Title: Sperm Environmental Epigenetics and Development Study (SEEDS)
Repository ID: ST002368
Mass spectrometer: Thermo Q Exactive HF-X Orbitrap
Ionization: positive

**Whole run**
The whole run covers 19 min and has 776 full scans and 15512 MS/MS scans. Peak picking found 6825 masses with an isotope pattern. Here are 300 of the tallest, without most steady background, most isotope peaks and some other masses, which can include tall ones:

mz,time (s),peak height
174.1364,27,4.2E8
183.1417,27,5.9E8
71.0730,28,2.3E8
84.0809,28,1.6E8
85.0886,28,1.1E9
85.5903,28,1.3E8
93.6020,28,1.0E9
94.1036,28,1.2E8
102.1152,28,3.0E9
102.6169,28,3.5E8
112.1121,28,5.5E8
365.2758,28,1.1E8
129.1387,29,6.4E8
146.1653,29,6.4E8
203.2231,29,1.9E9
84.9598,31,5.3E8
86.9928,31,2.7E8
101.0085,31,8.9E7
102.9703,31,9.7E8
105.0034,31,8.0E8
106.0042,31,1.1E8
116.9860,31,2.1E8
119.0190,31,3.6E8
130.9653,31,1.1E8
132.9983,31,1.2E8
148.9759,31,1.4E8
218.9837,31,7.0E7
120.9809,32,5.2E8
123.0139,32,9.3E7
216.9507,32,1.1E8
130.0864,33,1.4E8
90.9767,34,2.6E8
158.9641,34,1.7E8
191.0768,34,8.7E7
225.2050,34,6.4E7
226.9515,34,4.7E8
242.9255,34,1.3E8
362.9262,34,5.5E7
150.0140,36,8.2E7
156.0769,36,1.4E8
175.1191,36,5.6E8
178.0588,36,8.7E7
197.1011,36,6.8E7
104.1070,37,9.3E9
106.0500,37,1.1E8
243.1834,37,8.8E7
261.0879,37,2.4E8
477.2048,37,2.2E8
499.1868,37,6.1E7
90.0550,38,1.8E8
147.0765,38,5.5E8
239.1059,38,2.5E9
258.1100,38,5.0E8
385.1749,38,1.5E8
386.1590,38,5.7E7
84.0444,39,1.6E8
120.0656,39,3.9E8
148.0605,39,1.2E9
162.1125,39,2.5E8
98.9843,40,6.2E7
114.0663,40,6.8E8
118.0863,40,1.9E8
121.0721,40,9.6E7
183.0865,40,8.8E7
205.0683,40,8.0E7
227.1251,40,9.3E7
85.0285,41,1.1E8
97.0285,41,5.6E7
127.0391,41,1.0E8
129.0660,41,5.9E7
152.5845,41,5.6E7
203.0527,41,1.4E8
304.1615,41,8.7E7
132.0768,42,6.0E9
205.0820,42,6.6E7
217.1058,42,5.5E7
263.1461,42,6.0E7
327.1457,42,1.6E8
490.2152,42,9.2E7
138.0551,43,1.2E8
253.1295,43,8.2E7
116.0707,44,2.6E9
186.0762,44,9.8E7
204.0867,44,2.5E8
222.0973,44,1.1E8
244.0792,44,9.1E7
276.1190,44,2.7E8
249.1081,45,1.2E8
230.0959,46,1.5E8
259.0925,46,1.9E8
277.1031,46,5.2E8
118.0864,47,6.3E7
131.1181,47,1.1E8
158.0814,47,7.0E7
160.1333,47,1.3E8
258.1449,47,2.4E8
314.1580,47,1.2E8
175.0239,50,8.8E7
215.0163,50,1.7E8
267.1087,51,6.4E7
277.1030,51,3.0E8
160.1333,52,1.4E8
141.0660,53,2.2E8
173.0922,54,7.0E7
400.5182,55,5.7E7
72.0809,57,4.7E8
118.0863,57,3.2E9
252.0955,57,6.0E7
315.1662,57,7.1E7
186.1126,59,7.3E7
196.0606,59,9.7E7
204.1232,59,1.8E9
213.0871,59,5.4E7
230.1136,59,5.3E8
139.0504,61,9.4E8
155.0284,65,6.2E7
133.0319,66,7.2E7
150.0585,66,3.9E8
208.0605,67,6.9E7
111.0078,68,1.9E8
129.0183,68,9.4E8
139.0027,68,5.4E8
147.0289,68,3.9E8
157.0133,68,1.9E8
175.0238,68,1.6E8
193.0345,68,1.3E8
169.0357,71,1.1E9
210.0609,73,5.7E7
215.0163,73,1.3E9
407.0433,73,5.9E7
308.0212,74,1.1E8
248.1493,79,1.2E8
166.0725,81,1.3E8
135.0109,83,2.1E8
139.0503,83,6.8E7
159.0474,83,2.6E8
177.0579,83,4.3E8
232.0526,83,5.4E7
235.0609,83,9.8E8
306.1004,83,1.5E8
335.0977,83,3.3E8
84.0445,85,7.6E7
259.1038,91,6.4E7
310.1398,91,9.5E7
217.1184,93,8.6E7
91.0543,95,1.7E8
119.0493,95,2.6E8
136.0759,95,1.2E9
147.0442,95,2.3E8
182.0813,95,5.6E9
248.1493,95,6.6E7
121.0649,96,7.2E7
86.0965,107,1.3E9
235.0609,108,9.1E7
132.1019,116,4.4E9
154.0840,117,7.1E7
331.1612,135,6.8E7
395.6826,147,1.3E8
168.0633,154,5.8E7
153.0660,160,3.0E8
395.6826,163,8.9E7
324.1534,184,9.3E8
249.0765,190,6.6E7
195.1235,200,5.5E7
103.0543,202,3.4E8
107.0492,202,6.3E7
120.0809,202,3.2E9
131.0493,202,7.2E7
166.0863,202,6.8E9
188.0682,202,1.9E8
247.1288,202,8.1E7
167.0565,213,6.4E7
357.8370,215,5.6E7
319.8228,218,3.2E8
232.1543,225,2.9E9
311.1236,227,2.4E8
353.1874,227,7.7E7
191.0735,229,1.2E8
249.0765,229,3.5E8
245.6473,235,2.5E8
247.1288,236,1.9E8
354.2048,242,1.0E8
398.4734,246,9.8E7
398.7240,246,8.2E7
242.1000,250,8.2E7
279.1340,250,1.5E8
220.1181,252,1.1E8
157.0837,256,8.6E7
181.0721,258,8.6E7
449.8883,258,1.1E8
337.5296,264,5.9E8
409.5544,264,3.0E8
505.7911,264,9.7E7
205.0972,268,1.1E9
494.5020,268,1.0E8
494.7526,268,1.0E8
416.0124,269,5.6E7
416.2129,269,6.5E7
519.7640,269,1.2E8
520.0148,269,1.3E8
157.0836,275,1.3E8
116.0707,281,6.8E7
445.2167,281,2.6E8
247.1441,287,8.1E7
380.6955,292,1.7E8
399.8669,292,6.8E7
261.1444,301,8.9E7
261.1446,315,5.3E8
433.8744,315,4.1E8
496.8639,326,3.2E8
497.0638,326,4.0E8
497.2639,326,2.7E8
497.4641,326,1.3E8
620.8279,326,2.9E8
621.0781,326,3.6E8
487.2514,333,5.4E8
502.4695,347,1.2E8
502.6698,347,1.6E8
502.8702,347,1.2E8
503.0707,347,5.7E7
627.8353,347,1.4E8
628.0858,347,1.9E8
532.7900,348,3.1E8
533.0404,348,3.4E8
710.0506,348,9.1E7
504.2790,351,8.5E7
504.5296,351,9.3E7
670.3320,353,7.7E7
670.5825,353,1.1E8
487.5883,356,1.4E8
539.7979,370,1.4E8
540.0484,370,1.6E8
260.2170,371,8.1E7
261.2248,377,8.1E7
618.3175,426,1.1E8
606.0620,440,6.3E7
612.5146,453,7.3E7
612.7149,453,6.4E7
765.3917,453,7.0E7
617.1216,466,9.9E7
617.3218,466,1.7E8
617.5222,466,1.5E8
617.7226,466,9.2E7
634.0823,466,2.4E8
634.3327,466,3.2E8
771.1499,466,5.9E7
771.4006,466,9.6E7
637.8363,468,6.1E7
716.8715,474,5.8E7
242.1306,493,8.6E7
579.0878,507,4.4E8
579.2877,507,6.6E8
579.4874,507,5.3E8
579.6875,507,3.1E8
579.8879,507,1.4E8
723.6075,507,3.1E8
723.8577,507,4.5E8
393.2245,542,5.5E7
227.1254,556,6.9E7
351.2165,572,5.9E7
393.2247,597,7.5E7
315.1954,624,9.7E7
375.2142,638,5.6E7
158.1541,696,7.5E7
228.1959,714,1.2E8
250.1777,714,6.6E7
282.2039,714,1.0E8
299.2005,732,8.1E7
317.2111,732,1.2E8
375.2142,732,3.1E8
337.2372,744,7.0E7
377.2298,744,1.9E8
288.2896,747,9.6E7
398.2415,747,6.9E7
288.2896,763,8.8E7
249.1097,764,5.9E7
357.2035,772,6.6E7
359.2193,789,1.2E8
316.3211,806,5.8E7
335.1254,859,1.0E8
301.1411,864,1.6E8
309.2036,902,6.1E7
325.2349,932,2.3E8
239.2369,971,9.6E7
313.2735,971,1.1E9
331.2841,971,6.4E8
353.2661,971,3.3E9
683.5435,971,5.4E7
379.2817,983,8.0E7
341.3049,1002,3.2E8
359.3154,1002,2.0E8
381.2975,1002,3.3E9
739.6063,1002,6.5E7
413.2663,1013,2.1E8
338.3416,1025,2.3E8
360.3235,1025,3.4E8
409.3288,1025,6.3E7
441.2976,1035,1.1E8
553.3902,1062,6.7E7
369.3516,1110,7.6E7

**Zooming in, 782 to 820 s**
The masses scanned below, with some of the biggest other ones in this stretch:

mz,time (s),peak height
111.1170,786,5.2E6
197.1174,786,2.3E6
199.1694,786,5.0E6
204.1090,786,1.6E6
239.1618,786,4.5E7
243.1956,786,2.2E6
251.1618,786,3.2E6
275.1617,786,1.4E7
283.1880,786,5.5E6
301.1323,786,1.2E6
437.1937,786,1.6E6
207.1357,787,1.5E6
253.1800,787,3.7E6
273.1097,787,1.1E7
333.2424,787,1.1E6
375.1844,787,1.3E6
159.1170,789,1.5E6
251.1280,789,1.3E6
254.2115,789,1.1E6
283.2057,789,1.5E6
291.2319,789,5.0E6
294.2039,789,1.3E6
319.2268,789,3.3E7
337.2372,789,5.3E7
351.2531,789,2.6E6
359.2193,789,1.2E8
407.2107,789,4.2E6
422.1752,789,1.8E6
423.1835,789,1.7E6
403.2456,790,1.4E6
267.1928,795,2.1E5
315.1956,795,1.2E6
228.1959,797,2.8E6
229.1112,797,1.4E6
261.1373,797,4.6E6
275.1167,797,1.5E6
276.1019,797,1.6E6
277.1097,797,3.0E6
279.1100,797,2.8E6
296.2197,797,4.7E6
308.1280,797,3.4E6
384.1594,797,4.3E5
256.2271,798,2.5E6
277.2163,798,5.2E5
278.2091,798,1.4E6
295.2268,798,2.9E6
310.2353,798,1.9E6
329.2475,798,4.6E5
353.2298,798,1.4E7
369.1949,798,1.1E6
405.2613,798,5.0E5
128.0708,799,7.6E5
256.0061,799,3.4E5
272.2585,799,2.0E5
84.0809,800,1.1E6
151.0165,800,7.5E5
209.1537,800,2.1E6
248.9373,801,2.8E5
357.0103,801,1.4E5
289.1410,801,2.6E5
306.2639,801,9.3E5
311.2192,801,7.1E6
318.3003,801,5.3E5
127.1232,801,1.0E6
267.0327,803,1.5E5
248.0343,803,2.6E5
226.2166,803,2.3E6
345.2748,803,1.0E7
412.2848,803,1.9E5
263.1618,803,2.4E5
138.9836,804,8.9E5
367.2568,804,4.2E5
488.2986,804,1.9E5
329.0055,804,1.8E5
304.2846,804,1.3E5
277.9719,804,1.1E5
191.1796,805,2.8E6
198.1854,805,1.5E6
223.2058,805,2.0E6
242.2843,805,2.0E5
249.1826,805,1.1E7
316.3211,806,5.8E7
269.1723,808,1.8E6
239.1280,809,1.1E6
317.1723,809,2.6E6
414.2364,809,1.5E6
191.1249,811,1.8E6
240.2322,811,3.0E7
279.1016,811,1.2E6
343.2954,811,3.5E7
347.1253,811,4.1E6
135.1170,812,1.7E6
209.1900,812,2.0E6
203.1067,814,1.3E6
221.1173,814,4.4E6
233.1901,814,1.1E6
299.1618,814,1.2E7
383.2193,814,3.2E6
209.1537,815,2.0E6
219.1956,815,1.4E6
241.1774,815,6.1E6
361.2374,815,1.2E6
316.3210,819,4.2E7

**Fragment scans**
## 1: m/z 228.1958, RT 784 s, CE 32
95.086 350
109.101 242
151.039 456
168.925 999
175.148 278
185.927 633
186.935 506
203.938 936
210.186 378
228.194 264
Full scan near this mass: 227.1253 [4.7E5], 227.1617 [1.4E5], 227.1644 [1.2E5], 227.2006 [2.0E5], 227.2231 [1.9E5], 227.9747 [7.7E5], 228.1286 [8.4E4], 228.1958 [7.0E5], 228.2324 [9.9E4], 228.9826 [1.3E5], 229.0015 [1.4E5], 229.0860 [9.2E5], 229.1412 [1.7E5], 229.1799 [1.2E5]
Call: Mass differences fit H2O to 210.186. Best ion formula, uncertain: C13H26NO2+. Another ion of the same compound would help confirm this. Much of the strong signal is not assigned to this ion. The spectrum may be mixed.

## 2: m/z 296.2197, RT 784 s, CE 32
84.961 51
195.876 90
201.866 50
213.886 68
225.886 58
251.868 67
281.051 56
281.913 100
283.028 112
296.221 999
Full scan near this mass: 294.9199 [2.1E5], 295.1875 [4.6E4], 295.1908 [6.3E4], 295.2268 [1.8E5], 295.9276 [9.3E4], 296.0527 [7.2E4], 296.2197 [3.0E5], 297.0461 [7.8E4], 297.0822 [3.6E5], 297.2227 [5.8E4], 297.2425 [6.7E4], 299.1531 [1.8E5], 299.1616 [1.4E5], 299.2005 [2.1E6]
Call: Reads as inorganic or metal-containing ion.

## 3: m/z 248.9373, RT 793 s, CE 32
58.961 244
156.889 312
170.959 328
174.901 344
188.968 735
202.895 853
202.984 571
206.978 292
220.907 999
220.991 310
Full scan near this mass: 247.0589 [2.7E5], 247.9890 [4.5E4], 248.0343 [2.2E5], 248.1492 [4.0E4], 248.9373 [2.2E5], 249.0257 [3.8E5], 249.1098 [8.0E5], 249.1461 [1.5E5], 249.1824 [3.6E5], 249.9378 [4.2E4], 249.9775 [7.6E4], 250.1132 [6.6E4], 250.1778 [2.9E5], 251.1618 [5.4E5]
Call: Reads as inorganic or metal-containing ion. The spectrum may be mixed.

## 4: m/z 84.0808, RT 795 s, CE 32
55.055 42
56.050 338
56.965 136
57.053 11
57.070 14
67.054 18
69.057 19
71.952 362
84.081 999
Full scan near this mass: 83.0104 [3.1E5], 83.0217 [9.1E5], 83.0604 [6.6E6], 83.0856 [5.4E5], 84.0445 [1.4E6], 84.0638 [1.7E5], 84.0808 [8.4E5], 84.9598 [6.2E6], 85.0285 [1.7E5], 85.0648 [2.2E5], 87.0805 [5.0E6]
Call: Mass differences fit C2H4 to 56.050. The ion is C5H10N+. This scan alone may not settle the call. The spectrum may be mixed.

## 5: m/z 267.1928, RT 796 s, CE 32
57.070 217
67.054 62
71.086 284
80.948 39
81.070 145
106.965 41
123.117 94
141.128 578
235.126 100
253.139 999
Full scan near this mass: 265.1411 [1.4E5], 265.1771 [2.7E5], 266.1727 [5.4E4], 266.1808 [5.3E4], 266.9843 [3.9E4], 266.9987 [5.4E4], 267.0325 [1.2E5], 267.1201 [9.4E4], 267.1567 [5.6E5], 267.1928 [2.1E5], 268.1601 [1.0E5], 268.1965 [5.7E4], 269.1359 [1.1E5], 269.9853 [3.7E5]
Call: Fragments with one fitting formula: 141.128 C9H17O+, 71.086 C5H11+, 67.054 C5H7+, 57.070 C4H9+. The spectrum may be mixed.

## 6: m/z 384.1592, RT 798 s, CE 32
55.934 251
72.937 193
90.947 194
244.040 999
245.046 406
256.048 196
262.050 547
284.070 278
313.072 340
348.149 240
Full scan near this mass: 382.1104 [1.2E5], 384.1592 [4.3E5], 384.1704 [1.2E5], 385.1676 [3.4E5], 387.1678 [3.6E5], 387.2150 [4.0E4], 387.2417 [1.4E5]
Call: Likely iron adduct ion: FeC18H32O5+.

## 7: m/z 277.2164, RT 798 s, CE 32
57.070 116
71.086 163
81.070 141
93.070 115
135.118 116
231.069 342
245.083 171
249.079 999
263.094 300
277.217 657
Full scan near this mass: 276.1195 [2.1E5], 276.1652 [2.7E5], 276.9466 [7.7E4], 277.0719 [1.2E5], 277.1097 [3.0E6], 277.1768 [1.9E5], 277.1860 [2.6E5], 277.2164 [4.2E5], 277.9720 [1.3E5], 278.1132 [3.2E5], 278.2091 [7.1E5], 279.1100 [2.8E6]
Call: Assigned ions: 81.070 C6H9+, 71.086 C5H11+, 57.070 C4H9+. The ion is C18H29O2+. Much of the strong signal is not assigned to this ion. The spectrum may be mixed.

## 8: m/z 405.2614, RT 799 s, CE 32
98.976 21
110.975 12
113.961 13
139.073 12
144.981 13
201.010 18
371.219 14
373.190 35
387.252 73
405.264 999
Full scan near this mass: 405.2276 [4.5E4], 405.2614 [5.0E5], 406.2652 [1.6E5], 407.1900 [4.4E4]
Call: Mass differences fit H2O to 387.252. Fragments: 387.252 C22H36NaO4+, 139.073 C6H12NaO2+. C22H38NaO5+; most likely C22H38O5 as [M+Na]+. No structure assigned.

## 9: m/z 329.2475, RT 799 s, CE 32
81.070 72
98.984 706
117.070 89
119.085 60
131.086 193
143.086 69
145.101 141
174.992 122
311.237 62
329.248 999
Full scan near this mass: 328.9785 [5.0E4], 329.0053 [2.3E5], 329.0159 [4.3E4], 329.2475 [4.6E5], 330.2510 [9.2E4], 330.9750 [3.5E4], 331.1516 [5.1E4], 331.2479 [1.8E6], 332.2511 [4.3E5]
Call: Assigned product ions: 145.101 C11H13+, 131.086 C10H11+, 117.070 C9H9+. The ion is C22H33O2+.

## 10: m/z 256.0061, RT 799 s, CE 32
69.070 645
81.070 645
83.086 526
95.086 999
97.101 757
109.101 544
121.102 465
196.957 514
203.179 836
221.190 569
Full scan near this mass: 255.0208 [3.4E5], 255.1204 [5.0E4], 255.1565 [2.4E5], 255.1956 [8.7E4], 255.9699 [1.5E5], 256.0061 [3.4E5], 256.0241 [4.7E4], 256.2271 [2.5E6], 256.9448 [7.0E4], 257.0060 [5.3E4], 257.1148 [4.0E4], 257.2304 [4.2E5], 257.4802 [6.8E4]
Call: Reads as inorganic or metal-containing ion. This scan alone may not settle the call. The spectrum may be mixed.

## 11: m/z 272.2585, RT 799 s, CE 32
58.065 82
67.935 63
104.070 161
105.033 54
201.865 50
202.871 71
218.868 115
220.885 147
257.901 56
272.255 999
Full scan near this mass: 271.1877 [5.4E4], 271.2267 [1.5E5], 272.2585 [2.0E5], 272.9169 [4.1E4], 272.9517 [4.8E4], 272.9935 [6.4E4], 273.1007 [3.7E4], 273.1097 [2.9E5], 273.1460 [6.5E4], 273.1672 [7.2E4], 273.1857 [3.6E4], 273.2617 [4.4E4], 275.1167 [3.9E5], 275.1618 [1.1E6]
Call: Fragments with one fitting formula: 104.070 C4H10NO2+, 58.065 C3H8N+.

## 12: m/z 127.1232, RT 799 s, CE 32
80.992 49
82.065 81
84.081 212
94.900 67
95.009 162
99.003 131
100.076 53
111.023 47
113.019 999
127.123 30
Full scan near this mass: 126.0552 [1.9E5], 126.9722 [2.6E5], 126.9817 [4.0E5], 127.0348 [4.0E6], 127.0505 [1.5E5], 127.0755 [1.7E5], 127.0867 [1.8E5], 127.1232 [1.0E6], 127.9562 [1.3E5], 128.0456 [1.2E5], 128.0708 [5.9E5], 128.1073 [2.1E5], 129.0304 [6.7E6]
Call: Best ion formula, uncertain: C7H15N2+. This spectrum alone may not be enough to confirm it. Much of the strong signal is not assigned to this ion. The spectrum may be mixed.

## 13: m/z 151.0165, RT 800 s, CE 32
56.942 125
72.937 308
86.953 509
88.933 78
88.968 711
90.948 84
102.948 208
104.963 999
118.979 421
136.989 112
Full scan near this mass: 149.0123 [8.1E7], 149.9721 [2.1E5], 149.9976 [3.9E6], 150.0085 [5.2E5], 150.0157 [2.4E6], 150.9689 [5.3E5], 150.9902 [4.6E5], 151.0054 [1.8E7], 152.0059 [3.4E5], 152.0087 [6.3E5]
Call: Reads as inorganic or metal-containing ion. The spectrum may be mixed.

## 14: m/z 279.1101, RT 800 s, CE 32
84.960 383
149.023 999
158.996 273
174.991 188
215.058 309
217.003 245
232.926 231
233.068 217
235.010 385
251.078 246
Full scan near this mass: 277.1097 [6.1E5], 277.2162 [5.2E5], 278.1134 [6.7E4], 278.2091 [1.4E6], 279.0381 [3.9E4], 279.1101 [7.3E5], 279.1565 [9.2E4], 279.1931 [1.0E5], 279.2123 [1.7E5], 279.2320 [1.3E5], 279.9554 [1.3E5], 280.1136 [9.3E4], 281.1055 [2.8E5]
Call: Mass differences fit C2H4 to 251.078, C2H6O to 233.068.

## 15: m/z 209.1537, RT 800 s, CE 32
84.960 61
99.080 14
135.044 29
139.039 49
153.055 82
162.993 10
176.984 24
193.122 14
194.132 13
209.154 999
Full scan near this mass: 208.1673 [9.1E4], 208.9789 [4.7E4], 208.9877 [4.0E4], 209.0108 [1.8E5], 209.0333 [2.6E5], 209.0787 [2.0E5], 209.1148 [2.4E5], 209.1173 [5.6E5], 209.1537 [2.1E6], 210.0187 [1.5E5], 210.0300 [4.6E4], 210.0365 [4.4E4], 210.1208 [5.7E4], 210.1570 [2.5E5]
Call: Best ion formula, uncertain: C13H21O2+. This spectrum alone may not be enough to confirm it.

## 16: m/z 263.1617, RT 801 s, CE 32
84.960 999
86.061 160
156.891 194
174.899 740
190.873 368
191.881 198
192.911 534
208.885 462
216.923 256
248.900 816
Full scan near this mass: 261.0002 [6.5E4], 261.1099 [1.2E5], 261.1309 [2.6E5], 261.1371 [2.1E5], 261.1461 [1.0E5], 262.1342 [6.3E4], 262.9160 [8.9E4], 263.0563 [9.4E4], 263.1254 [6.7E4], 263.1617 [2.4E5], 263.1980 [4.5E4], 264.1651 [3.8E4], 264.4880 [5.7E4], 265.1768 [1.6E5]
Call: Reads as inorganic or metal-containing ion. The spectrum may be mixed.

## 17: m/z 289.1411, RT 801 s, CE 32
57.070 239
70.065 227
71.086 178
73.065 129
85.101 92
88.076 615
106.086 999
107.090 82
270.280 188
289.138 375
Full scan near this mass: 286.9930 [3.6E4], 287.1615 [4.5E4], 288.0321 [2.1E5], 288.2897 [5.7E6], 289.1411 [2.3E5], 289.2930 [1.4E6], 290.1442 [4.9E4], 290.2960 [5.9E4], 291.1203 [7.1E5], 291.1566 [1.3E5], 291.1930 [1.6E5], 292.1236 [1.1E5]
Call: Fragments with one fitting formula: 106.086 C4H12NO2+, 88.076 C4H10NO+, 71.086 C5H11+, 70.065 C4H8N+, 57.070 C4H9+. Possible markers: 70.065 (proline immonium). The spectrum may be mixed.

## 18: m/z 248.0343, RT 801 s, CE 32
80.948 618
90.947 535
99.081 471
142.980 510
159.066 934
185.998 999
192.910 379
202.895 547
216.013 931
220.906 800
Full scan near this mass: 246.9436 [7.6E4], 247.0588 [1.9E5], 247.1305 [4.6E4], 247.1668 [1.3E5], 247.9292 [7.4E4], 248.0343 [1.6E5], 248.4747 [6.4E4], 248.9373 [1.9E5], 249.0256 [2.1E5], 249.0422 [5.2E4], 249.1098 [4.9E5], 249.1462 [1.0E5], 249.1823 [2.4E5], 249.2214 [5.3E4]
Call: Reads as inorganic or metal-containing ion.

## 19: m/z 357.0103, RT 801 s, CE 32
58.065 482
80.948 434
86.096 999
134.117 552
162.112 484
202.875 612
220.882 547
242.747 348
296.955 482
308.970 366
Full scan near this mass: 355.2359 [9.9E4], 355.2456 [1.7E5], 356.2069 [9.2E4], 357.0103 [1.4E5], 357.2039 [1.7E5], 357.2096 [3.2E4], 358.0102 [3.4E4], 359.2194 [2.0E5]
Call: Reads as inorganic or metal-containing ion. The spectrum may be mixed.

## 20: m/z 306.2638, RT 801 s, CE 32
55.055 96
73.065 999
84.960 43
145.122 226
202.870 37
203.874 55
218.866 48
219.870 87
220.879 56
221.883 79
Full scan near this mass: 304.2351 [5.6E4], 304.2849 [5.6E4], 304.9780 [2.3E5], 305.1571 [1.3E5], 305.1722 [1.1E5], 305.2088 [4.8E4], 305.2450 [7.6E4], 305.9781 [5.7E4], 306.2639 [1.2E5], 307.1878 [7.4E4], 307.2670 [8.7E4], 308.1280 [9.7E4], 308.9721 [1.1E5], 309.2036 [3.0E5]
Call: Fragments with one fitting formula: 145.122 C8H17O2+, 73.065 C4H9O+, 55.055 C4H7+.

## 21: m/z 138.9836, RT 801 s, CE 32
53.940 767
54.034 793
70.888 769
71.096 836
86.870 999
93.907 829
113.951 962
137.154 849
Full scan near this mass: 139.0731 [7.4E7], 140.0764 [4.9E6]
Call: Reads as inorganic or metal-containing ion. The spectrum may be mixed.

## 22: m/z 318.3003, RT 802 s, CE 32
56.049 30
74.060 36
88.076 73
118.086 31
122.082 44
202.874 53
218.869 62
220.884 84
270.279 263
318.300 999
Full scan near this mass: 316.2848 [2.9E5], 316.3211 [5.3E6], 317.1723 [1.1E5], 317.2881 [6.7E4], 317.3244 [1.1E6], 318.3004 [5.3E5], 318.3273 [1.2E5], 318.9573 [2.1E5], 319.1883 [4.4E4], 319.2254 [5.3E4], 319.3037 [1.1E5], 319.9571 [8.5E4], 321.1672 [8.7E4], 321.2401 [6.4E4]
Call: Peaks explained: 270.279 C17H36NO+, 122.082 C4H12NO3+, 118.086 C5H12NO2+, 88.076 C4H10NO+, 74.060 C3H8NO+, 56.049 C3H6N+. C18H40NO3+; most likely C18H39NO3 as [M+H]+. No structure assigned. Class: Organonitrogen compounds.
Ranked candidates for C18H39NO3 [M+H]+:
- 0.43 N,N-bis(2-hydroxyethyl)tetradecan-1-amine oxide, CCCCCCCCCCCCCC[N+]([O-])(CCO)CCO
- 0.57 something else

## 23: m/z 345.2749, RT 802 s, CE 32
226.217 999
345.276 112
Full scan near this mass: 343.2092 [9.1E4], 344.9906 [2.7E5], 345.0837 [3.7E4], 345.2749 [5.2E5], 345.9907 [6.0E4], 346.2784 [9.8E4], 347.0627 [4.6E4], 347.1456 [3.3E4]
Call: The ion is C18H37N2O4+. This scan alone may not settle the call.
Ranked candidates for C18H36N2O4 [M+H]+:
- 0.13 CCCCCCCCCCCC(=O)NCCN(CCO)CC(=O)O
- 0.87 something else

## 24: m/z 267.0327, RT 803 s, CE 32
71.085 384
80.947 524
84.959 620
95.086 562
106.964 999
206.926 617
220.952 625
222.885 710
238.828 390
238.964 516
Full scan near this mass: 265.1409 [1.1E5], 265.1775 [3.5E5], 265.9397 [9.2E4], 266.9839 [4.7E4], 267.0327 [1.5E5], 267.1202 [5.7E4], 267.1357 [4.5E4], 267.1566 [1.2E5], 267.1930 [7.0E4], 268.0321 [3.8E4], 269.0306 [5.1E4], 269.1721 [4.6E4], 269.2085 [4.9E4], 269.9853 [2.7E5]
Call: Reads as inorganic or metal-containing ion. The spectrum may be mixed.

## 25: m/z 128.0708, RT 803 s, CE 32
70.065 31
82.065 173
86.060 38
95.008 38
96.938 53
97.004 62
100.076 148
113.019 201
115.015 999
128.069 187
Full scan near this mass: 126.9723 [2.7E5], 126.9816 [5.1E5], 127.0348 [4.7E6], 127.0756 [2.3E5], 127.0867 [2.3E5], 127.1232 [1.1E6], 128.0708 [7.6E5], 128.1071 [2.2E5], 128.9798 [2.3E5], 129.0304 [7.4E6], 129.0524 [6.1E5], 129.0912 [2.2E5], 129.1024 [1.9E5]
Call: The ion is C6H10NO2+. This scan alone may not settle the call. Much of the strong signal is not assigned to this ion. The spectrum may be mixed.

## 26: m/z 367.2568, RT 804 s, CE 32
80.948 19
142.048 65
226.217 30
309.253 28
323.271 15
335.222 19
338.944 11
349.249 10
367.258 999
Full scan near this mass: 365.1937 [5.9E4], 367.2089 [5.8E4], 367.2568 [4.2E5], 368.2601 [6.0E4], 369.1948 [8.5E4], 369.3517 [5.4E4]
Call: The ion is C18H36N2NaO4+. Another ion of the same compound would help confirm this.

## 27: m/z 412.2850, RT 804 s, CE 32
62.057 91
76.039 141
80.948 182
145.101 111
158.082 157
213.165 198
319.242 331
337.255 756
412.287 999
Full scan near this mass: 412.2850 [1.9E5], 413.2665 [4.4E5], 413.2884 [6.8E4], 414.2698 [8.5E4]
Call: Best ion formula, uncertain: C26H38NO3+. This scan alone may not settle the call.

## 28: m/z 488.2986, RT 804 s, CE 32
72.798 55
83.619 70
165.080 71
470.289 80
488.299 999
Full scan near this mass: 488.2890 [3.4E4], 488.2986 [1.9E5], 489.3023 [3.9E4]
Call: Mass differences fit H2O to 470.289. The ion is C26H43NNaO6+. This scan alone may not settle the call.

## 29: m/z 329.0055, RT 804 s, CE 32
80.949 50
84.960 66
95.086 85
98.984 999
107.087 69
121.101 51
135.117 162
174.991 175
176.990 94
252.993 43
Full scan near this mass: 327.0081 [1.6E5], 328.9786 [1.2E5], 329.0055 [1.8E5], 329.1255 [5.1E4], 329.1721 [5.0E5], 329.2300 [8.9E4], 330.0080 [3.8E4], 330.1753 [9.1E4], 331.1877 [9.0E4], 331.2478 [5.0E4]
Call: Best ion formula, uncertain: C9H19Cl3O4P+. What was isolated is the M+2 isotope of that ion. The spectrum may be mixed.

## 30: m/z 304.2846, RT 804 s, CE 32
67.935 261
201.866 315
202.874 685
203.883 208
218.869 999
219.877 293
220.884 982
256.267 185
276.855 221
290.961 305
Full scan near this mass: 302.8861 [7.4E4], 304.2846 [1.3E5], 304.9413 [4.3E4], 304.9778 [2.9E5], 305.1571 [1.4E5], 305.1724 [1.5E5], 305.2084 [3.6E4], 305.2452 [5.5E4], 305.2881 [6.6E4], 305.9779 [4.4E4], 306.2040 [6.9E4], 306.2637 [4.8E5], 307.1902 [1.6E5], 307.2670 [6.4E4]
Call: Not annotated. The spectrum may be mixed.

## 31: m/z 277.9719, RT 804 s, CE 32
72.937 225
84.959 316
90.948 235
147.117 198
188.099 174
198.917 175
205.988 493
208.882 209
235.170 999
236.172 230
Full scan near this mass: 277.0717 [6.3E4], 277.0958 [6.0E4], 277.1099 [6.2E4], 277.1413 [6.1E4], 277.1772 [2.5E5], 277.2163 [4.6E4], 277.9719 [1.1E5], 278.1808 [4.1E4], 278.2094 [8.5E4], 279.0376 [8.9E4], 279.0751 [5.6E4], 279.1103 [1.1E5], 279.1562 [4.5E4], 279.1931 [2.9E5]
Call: Reads as inorganic or metal-containing ion. This scan alone may not settle the call. The spectrum may be mixed.

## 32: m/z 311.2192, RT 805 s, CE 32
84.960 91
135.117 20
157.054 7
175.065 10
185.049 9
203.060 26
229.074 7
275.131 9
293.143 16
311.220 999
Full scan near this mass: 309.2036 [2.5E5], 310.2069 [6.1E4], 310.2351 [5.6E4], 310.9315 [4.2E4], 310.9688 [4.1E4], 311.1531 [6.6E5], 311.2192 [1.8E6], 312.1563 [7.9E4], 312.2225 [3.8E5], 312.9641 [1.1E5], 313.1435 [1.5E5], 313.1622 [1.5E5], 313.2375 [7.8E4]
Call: No annotation.

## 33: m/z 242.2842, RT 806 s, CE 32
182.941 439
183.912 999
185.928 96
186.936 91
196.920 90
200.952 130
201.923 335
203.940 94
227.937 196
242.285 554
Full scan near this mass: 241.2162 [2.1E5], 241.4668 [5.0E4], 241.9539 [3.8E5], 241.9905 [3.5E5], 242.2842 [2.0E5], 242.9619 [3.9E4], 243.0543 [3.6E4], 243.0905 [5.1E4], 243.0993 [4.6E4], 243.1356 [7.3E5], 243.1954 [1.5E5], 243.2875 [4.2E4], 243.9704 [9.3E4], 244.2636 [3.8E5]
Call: Best ion formula, uncertain: C16H36N+. Much of the strong signal is not assigned to this ion. The spectrum may be mixed.

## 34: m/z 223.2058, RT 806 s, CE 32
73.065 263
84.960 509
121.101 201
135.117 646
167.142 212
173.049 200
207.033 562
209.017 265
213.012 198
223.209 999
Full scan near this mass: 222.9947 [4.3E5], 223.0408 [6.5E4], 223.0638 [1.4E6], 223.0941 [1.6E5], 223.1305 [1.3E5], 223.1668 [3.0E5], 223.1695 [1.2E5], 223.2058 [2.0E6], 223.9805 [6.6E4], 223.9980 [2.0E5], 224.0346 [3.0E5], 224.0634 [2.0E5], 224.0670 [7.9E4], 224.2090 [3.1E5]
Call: Fragments with one fitting formula: 135.117 C10H15+, 121.101 C9H13+, 73.065 C4H9O+. The spectrum may be mixed.

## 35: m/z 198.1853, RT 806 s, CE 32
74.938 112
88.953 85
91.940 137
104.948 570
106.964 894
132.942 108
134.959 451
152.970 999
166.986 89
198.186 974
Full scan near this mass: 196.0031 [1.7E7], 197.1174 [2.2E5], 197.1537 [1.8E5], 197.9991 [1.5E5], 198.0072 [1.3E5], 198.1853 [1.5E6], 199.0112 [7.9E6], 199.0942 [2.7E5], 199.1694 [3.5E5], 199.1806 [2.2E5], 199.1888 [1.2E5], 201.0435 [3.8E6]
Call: Reads as inorganic or metal-containing ion.

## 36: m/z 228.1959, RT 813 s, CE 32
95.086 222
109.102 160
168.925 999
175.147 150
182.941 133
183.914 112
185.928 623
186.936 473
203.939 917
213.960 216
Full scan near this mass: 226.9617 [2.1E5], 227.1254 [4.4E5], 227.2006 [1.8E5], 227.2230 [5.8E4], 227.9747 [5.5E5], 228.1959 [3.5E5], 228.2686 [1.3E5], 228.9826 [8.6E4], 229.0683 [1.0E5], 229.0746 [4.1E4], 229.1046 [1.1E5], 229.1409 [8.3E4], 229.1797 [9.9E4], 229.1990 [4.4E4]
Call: Best ion formula, uncertain: C13H26NO2+. This spectrum alone may not be enough to confirm it. Much of the strong signal is not assigned to this ion. The spectrum may be mixed.

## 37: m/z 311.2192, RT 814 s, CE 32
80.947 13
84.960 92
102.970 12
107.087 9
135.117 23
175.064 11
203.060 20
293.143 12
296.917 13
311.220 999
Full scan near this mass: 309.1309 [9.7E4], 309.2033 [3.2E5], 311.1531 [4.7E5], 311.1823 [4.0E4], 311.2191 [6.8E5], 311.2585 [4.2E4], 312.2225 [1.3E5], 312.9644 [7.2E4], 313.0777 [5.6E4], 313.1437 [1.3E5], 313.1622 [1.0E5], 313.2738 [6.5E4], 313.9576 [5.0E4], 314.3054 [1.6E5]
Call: Not annotated.

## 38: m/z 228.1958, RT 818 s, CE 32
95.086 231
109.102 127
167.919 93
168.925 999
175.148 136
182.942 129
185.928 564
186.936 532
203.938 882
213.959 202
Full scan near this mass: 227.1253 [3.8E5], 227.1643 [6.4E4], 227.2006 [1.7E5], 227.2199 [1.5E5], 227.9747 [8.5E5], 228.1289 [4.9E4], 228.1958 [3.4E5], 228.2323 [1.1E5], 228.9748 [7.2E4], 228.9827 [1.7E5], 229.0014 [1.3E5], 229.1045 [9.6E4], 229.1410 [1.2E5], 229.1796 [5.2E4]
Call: Best ion formula, uncertain: C13H26NO2+. This spectrum alone may not be enough to confirm it. Much of the strong signal is not assigned to this ion. The spectrum may be mixed.

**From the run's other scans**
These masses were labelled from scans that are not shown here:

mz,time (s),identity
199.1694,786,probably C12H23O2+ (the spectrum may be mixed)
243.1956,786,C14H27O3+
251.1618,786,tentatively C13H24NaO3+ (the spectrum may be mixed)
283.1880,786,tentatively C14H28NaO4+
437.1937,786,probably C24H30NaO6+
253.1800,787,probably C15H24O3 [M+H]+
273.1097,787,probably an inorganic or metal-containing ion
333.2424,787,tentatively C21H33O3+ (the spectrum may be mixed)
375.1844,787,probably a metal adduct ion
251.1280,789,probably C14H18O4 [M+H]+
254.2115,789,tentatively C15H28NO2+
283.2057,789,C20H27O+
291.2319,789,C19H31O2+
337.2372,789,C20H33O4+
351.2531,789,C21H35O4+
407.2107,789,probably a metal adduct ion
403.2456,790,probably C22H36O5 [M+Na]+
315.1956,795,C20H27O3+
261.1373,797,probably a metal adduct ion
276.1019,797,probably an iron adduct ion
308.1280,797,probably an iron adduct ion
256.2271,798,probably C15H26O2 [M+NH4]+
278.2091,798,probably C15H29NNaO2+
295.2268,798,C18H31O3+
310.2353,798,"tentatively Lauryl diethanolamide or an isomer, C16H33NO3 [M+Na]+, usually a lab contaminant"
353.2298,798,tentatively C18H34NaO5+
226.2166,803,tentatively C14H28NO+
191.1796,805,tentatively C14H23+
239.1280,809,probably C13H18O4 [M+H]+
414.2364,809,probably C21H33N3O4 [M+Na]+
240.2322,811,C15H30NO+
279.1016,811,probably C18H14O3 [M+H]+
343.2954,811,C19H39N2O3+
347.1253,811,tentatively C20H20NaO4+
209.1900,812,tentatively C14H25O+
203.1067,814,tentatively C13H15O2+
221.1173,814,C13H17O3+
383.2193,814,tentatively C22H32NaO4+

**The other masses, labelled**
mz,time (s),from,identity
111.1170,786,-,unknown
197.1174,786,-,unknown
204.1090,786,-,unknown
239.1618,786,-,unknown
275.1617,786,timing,probably [M+Na]+ of the molecule that gives 253.1800 (C15H24O3)
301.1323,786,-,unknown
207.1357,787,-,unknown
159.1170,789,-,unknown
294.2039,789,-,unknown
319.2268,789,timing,probably [M+H-H2O]+ of the molecule that gives 337.2372 (C20H32O4)
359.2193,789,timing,probably [M+Na]+ of the molecule that gives 337.2372 (C20H32O4)
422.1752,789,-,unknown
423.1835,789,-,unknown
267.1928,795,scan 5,unknown
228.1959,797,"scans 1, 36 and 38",tentatively C13H26NO2+ (the spectrum may be mixed)
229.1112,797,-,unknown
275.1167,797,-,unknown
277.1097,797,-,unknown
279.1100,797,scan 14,unknown
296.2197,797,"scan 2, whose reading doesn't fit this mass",unknown
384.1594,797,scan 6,probably an iron adduct ion
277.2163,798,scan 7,probably C18H29O2+ (the spectrum may be mixed)
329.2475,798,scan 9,probably C22H33O2+
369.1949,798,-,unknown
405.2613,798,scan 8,probably C22H38O5 [M+Na]+
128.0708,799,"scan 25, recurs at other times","probably C6H10NO2+ (the spectrum may be mixed) (perhaps background, or a peak's tail)"
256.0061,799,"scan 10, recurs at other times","probably an inorganic or metal-containing ion (perhaps background, or a peak's tail)"
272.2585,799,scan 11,unknown
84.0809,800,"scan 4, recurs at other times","probably C5H10N+ (the spectrum may be mixed) (perhaps background, or a peak's tail)"
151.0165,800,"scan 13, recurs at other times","probably an inorganic or metal-containing ion (perhaps background, or a peak's tail)"
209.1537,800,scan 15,tentatively C13H21O2+
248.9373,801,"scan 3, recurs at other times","probably an inorganic or metal-containing ion (perhaps background, or a peak's tail)"
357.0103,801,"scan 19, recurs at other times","probably an inorganic or metal-containing ion (perhaps background, or a peak's tail)"
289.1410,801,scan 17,unknown
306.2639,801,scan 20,unknown
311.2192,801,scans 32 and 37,unknown
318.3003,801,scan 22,probably C18H39NO3 [M+H]+
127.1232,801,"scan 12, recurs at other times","tentatively C7H15N2+ (the spectrum may be mixed) (perhaps background, or a peak's tail)"
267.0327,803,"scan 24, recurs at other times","probably an inorganic or metal-containing ion (perhaps background, or a peak's tail)"
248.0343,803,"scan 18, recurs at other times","probably an inorganic or metal-containing ion (perhaps background, or a peak's tail)"
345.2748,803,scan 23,probably C18H37N2O4+
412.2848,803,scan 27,tentatively C26H38NO3+
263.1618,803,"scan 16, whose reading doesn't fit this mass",unknown
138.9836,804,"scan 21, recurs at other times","probably an inorganic or metal-containing ion (perhaps background, or a peak's tail)"
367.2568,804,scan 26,probably C18H36N2NaO4+
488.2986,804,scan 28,probably C26H43NNaO6+
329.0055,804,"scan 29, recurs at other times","perhaps an isotope peak of C9H19Cl3O4P+ (perhaps background, or a peak's tail)"
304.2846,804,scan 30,unknown
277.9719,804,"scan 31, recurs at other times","probably an inorganic or metal-containing ion (perhaps background, or a peak's tail)"
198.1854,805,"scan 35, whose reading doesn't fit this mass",unknown
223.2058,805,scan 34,unknown
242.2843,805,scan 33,tentatively C16H36N+ (the spectrum may be mixed)
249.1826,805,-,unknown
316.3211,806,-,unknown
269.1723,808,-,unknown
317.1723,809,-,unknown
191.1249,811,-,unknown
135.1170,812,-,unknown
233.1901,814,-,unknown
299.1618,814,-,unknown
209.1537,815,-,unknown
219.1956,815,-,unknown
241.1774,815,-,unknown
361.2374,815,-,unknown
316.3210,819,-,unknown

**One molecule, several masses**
- At 787 s, 2 masses probably come from one molecule, C15H24O3: 253.1800 [M+H]+ and 275.1617 [M+Na]+.
- At 789 s, 3 masses probably come from one molecule, C20H32O4: 337.2372 [M+H]+, 359.2193 [M+Na]+ and 319.2268 [M+H-H2O]+.